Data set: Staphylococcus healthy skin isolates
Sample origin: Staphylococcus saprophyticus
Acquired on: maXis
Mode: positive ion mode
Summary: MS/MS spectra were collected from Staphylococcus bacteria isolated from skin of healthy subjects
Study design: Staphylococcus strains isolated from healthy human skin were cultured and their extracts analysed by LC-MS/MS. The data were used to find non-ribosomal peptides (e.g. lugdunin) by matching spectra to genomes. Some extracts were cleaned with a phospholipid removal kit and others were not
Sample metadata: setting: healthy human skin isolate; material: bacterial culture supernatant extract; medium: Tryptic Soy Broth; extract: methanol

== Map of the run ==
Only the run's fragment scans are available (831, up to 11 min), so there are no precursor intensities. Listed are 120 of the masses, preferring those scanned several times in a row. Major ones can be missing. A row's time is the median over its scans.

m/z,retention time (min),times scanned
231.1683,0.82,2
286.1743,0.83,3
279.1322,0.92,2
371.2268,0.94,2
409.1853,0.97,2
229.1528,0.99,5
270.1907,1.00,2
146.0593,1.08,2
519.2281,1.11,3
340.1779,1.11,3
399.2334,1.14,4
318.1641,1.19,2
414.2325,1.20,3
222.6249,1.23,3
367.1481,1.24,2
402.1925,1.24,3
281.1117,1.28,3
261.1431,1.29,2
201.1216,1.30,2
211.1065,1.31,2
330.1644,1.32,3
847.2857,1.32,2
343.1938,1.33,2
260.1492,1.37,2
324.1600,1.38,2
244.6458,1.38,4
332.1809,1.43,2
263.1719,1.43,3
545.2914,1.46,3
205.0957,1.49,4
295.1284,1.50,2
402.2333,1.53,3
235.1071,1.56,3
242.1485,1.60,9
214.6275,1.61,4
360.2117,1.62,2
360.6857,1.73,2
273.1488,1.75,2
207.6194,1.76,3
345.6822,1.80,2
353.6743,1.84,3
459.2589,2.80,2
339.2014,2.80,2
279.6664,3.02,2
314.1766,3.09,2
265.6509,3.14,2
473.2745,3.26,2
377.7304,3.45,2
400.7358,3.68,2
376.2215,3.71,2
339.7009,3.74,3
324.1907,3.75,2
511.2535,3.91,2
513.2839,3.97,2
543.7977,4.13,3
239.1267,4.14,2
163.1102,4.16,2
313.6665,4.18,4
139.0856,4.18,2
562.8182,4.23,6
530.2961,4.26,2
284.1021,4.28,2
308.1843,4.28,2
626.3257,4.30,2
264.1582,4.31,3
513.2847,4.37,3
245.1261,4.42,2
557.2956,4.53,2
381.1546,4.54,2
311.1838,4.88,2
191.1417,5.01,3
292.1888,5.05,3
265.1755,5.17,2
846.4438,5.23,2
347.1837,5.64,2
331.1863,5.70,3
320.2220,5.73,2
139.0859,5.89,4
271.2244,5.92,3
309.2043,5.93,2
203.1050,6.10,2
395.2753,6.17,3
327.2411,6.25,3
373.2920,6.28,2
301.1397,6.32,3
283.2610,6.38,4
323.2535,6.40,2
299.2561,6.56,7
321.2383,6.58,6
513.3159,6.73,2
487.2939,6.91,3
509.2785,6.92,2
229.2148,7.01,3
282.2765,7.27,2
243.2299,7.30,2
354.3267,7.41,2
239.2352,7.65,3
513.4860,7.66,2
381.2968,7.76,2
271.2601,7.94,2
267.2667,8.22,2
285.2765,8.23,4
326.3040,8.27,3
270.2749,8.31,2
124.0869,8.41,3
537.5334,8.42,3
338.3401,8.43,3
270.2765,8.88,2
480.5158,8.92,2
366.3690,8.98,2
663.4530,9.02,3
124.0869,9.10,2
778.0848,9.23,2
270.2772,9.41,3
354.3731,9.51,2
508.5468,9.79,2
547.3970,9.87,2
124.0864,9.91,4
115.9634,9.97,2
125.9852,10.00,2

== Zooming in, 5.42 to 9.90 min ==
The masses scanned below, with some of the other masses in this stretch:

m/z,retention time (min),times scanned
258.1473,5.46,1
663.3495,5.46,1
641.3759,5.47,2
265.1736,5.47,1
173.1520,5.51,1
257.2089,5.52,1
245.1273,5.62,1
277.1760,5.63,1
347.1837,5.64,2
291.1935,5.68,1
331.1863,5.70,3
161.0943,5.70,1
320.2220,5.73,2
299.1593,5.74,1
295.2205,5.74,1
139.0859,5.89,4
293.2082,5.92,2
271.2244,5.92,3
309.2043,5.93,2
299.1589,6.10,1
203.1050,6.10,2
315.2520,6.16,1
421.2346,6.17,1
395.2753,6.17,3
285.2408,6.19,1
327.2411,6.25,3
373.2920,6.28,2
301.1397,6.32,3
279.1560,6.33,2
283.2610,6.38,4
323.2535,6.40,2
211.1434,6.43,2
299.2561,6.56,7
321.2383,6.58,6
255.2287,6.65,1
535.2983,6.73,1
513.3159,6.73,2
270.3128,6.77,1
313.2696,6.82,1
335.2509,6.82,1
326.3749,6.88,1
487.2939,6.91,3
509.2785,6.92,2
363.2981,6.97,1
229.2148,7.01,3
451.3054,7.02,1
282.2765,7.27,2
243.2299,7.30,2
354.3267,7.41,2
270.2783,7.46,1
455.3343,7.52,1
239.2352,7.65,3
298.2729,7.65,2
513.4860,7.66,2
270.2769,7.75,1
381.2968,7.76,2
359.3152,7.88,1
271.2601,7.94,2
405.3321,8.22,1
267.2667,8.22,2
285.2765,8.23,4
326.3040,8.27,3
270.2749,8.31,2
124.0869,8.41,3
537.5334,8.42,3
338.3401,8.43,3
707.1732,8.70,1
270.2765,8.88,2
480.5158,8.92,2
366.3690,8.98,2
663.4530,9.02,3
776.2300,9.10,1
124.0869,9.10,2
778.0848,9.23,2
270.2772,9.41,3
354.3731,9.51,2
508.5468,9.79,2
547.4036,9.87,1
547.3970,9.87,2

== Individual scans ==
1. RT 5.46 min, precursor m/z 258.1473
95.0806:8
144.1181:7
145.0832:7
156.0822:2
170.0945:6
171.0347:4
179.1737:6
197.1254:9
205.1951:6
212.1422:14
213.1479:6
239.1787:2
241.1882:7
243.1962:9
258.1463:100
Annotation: Tentative composition C16H20NO2+. A better scan would help confirm this.

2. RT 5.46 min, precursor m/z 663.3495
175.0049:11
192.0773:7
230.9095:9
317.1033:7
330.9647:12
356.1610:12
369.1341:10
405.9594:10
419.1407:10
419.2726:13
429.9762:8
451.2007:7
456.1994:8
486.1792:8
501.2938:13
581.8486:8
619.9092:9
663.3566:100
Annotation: Tentative composition C30H56NaO14+. This ion alone may not settle the call.

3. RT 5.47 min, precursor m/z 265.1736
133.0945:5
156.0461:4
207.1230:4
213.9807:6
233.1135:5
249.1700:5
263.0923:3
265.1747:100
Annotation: Tentative composition C14H26NaO3+. This ion alone may not settle the call.

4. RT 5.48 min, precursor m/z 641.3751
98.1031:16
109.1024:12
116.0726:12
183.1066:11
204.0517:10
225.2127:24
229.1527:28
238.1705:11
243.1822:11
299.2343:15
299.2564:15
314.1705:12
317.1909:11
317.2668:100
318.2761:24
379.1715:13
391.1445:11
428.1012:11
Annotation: Ion C30H57O14+, likely [M+H]+ of C30H56O14; structure open. A better scan would help confirm this.
Assigned peaks:
109.1024 C8H13+
299.2343 C21H31O+
299.2564 C18H35O3+
317.1909 C23H25O+
317.2668 C18H37O4+
391.1445 C13H27O13+

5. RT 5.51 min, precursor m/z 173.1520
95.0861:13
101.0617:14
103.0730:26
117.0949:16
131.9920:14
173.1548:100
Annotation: Ion C10H21O2+, likely [M+H]+ of C10H20O2; structure open.

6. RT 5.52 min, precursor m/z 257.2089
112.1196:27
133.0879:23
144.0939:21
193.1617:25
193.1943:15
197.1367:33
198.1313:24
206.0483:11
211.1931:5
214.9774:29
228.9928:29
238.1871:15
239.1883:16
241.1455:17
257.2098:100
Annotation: Tentative composition C15H29O3+. A better scan would help confirm this. Much of the strong signal is not assigned to this ion.

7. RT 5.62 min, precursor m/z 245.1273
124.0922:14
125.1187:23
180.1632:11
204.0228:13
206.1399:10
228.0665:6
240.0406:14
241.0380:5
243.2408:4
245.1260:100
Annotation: Tentative composition C14H17N2O2+. A better scan would help confirm this.

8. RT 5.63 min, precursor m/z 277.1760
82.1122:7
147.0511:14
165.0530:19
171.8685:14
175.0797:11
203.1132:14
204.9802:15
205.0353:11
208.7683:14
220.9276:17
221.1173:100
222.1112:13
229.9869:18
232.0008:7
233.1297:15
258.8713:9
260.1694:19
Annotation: Tentative composition C17H25O3+. A better scan would help confirm this. Much of the strong signal is not assigned to this ion.

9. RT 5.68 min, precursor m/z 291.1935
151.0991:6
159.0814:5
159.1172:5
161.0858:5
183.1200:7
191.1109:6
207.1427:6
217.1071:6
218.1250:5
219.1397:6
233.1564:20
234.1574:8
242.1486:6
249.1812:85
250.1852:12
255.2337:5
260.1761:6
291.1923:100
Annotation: Tentative composition C18H27O3+. A better scan would help confirm this. Much of the strong signal is not assigned to this ion.

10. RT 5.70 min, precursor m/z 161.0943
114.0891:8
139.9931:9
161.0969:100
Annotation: Tentative composition C11H13O+. May be an in-source fragment.

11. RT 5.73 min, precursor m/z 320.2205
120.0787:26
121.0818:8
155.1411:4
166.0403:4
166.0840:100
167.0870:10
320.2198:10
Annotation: Tentative composition C19H30NO3+. A better scan would help confirm this. Much of the strong signal is not assigned to this ion.

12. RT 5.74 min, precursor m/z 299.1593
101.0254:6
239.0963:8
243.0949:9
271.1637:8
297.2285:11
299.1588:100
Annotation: Ion formula C17H24NaO3+; adduct and structure open. This ion alone may not settle the call.

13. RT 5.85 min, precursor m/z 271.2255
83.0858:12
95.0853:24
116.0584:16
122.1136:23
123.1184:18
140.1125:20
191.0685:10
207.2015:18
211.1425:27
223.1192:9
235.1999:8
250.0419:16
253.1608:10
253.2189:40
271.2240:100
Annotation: Tentative composition C16H31O3+. A better scan would help confirm this.

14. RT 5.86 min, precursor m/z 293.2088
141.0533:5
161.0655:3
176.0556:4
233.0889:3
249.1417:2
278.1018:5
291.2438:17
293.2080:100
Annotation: Tentative composition C18H29O3+. A better scan would help confirm this.

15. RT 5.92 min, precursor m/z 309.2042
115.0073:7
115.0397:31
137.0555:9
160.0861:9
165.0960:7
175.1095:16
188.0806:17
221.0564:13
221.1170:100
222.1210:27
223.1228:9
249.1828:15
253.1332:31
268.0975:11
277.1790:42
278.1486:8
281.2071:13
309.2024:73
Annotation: Tentative composition C18H29O4+. A better scan would help confirm this.
Assigned peaks:
115.0397 C5H7O3+
175.1095 C12H15O+
221.1170 C13H17O3+ (loss of C5H12O)
249.1828 C16H25O2+ (loss of C2H4O2)
277.1790 C17H25O3+ (loss of CH4O)
309.2024 C18H29O4+ precursor

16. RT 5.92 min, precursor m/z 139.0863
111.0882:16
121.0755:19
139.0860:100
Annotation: Ion C7H11N2O+, likely [M+H]+ of C7H10N2O; structure open. A better scan would help confirm this.
Assigned peaks:
121.0755 C7H9N2+ (loss of H2O)
139.0860 C7H11N2O+ precursor
Ranked candidates for C7H10N2O [M+H]+:
2-(4,5-dihydroimidazol-1-yl)but-3-enal, C=CC(C=O)N1C=NCC1 12%
3,4,5,6-tetrahydro-2H-cyclopenta[c]pyrazole-3a-carbaldehyde, O=CC12CCCC1=NNC2 3%
something else 85%

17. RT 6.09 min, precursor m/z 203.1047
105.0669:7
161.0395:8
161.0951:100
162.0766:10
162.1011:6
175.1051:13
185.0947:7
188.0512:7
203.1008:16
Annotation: Tentative composition C13H15O2+.
Assigned peaks:
161.0951 C11H13O+ (loss of C2H2O)
185.0947 C13H13O+ (loss of H2O)
Ranked candidates for C13H14O2 [M+H]+:
CC(=O)c1ccc2c(c1)C=CC(C)(C)O2 17%
octadecanoyl-[ACP], C=C(C)C1Cc2cc(C(C)=O)ccc2O1 5%
something else 78%

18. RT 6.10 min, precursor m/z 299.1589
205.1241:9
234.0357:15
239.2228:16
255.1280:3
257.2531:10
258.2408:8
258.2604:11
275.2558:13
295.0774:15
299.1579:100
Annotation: Tentative composition C17H24NaO3+. This ion alone may not settle the call.

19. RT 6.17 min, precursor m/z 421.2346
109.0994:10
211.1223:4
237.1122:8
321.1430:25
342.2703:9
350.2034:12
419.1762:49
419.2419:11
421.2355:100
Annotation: Ion formula C18H39NaO7P+; adduct and structure open. A better scan would help confirm this.

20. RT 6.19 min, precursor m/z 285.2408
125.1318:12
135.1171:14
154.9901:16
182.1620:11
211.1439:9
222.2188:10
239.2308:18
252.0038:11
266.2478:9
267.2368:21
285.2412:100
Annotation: Tentative composition C17H33O3+. A better scan would help confirm this.

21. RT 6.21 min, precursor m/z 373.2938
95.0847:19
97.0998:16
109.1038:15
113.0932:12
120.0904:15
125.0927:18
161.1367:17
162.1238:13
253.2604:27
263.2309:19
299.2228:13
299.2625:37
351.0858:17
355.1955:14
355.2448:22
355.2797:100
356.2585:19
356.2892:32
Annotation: Tentative composition C21H41O5+. A better scan would help confirm this. Much of the strong signal is not assigned to this ion.

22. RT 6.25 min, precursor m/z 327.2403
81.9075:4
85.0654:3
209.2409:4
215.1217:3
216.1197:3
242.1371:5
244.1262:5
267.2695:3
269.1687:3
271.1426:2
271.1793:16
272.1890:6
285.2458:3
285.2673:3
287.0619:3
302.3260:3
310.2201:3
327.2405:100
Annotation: Tentative composition C21H31N2O+. A better scan would help confirm this.

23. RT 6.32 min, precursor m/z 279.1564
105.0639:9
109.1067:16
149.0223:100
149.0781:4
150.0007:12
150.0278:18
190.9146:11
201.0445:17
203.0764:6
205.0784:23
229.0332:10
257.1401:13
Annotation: Ion formula C16H23O4+; adduct and structure open. A better scan would help confirm this.

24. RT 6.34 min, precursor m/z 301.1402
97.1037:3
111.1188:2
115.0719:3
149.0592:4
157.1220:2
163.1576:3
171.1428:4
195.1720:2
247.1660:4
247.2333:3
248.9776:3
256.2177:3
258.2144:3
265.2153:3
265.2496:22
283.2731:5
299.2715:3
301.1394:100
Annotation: Tentative composition C16H22NaO4+. A better scan would help confirm this.

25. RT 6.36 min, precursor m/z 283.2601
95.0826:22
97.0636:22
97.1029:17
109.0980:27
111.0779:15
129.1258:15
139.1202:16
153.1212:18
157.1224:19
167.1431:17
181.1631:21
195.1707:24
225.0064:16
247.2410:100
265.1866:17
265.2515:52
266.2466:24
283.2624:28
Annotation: Tentative composition C18H35O2+. Much of the strong signal is not assigned to this ion.

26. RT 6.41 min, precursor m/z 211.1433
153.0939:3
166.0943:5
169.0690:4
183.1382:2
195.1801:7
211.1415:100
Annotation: Tentative composition C11H19N2O2+. A better scan would help confirm this.

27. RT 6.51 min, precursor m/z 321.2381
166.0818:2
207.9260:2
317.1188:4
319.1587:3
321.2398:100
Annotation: Ion formula C18H34NaO3+; adduct and structure open. This ion alone may not settle the call.

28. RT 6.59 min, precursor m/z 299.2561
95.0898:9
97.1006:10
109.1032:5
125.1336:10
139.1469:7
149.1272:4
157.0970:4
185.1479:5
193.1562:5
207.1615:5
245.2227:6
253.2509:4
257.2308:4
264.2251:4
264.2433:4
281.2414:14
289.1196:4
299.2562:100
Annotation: Tentative composition C18H35O3+.

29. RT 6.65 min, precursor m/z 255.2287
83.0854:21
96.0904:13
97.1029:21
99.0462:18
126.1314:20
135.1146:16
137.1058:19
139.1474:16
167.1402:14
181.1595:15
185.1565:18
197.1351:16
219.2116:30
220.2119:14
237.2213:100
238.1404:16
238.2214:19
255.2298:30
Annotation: Ion C16H31O2+, likely [M+H]+ of C16H30O2; structure open.

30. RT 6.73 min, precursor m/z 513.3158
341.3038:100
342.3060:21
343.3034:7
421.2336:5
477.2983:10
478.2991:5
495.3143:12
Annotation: Likely the lipid LPG 18:0 (C24H49O9P, [M+H]+).
Assigned peaks:
341.3038 C21H41O3+
477.2983 C24H46O7P+ (loss of 2 H2O)

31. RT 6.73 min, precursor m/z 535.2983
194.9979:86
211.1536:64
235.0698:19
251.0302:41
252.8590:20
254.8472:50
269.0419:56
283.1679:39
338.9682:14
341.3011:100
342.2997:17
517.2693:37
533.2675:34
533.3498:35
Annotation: Comes out with scan 30, and the two masses fit one molecule, C24H49O9P, as [M+H]+ there and [M+Na]+ here. A weak lead: LPG 18:0, C24H49O9P, [M+Na]+.

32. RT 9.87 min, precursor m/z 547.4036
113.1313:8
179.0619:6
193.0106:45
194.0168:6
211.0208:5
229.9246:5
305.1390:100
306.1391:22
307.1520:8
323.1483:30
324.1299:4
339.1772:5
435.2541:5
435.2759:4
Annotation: Formula C33H54O6, ion [M+H]+. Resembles Tris(2-ethylhexyl)trimellitate (CCCCC(CC)COC(=O)c1ccc(C(=O)OCC(CC)CCCC)c(C(=O)OCC(CC)CCCC)c1) but not peak for peak; possibly an isomer. Belongs to Benzenoids > Benzene and substituted derivatives.
Assigned peaks:
113.1313 C8H17+
193.0106 C9H5O5+
305.1390 C17H21O5+
323.1483 C17H23O6+
435.2759 C25H39O6+

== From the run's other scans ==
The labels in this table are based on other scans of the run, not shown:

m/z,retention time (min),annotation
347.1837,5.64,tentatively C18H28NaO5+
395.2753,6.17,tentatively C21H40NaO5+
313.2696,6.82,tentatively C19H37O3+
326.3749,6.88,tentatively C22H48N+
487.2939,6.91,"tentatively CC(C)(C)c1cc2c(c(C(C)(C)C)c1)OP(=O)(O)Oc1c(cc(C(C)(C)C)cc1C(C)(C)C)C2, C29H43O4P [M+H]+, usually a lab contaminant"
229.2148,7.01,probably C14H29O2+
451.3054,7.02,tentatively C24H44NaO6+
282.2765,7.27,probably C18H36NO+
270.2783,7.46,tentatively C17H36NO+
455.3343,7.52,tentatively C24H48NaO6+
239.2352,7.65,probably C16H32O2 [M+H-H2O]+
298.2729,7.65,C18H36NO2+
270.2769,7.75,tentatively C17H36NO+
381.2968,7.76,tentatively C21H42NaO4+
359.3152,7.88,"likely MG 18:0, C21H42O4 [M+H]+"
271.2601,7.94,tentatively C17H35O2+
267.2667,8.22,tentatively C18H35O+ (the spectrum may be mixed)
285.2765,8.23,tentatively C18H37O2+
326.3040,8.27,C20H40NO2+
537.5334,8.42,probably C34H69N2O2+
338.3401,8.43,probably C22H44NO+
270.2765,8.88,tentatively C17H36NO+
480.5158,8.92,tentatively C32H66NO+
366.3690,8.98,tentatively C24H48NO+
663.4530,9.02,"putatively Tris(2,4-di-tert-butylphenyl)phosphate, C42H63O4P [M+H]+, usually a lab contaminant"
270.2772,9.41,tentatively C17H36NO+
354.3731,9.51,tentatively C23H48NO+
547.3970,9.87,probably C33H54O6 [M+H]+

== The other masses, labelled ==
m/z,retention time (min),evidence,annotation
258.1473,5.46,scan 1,tentatively C16H20NO2+
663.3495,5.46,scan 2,tentatively C30H56NaO14+
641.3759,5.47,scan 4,probably C30H56O14 [M+H]+
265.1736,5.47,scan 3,tentatively C14H26NaO3+
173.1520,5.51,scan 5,probably C10H20O2 [M+H]+
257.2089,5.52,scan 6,tentatively C15H29O3+ (the spectrum may be mixed)
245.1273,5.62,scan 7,tentatively C14H17N2O2+
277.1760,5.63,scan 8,tentatively C17H25O3+ (the spectrum may be mixed)
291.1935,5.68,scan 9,tentatively C18H27O3+ (the spectrum may be mixed)
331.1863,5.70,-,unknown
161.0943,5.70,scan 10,tentatively C11H13O+
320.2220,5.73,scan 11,tentatively C19H30NO3+ (the spectrum may be mixed)
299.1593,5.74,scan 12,probably C17H24NaO3+
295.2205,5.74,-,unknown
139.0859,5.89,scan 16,probably C7H10N2O [M+H]+
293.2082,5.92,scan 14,tentatively C18H29O3+
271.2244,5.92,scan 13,tentatively C16H31O3+
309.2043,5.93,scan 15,tentatively C18H29O4+
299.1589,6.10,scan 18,tentatively C17H24NaO3+
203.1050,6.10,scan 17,tentatively C13H15O2+
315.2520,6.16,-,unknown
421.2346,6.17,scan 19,probably C18H39NaO7P+
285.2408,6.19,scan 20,tentatively C17H33O3+
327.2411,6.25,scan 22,tentatively C21H31N2O+
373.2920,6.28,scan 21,tentatively C21H41O5+ (the spectrum may be mixed)
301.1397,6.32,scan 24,tentatively C16H22NaO4+
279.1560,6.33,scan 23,probably C16H23O4+
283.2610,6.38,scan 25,tentatively C18H35O2+ (the spectrum may be mixed)
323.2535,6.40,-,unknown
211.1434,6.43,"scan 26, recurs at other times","tentatively C11H19N2O2+ (perhaps background, or a peak's tail)"
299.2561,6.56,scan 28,tentatively C18H35O3+
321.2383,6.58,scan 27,probably C18H34NaO3+
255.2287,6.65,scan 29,probably C16H30O2 [M+H]+
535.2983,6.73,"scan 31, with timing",probably [M+Na]+ of the molecule that gives 513.3159 (likely LPG 18:0)
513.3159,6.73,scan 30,"likely LPG 18:0, C24H49O9P [M+H]+"
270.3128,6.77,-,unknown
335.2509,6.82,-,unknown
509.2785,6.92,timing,"probably [M+Na]+ of the molecule that gives 487.2939 (C29H43O4P), usually a lab contaminant"
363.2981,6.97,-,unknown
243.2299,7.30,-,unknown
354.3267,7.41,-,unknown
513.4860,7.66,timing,probably [2M+H]+ of the molecule that gives 239.2352 (C16H32O2)
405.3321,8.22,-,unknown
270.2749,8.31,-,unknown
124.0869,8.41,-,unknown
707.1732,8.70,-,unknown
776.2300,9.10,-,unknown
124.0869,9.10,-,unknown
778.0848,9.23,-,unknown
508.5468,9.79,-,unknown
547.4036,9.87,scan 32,"tentatively Tris(2-ethylhexyl)trimellitate or an isomer, C33H54O6 [M+H]+, usually a lab contaminant"

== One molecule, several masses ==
- At 6.73 min, 2 masses probably come from one molecule, likely LPG 18:0 (C24H49O9P): 513.3159 [M+H]+ and 535.2983 [M+Na]+.
- At 6.91 min, 2 masses probably come from one molecule, tentatively CC(C)(C)c1cc2c(c(C(C)(C)C)c1)OP(=O)(O)Oc1c(cc(C(C)(C)C)cc1C(C)(C)C)C2 (C29H43O4P), usually a lab contaminant: 487.2939 [M+H]+ and 509.2785 [M+Na]+.
- At 7.65 min, 2 masses probably come from one molecule, C16H32O2: 239.2352 [M+H-H2O]+ and 513.4860 [2M+H]+.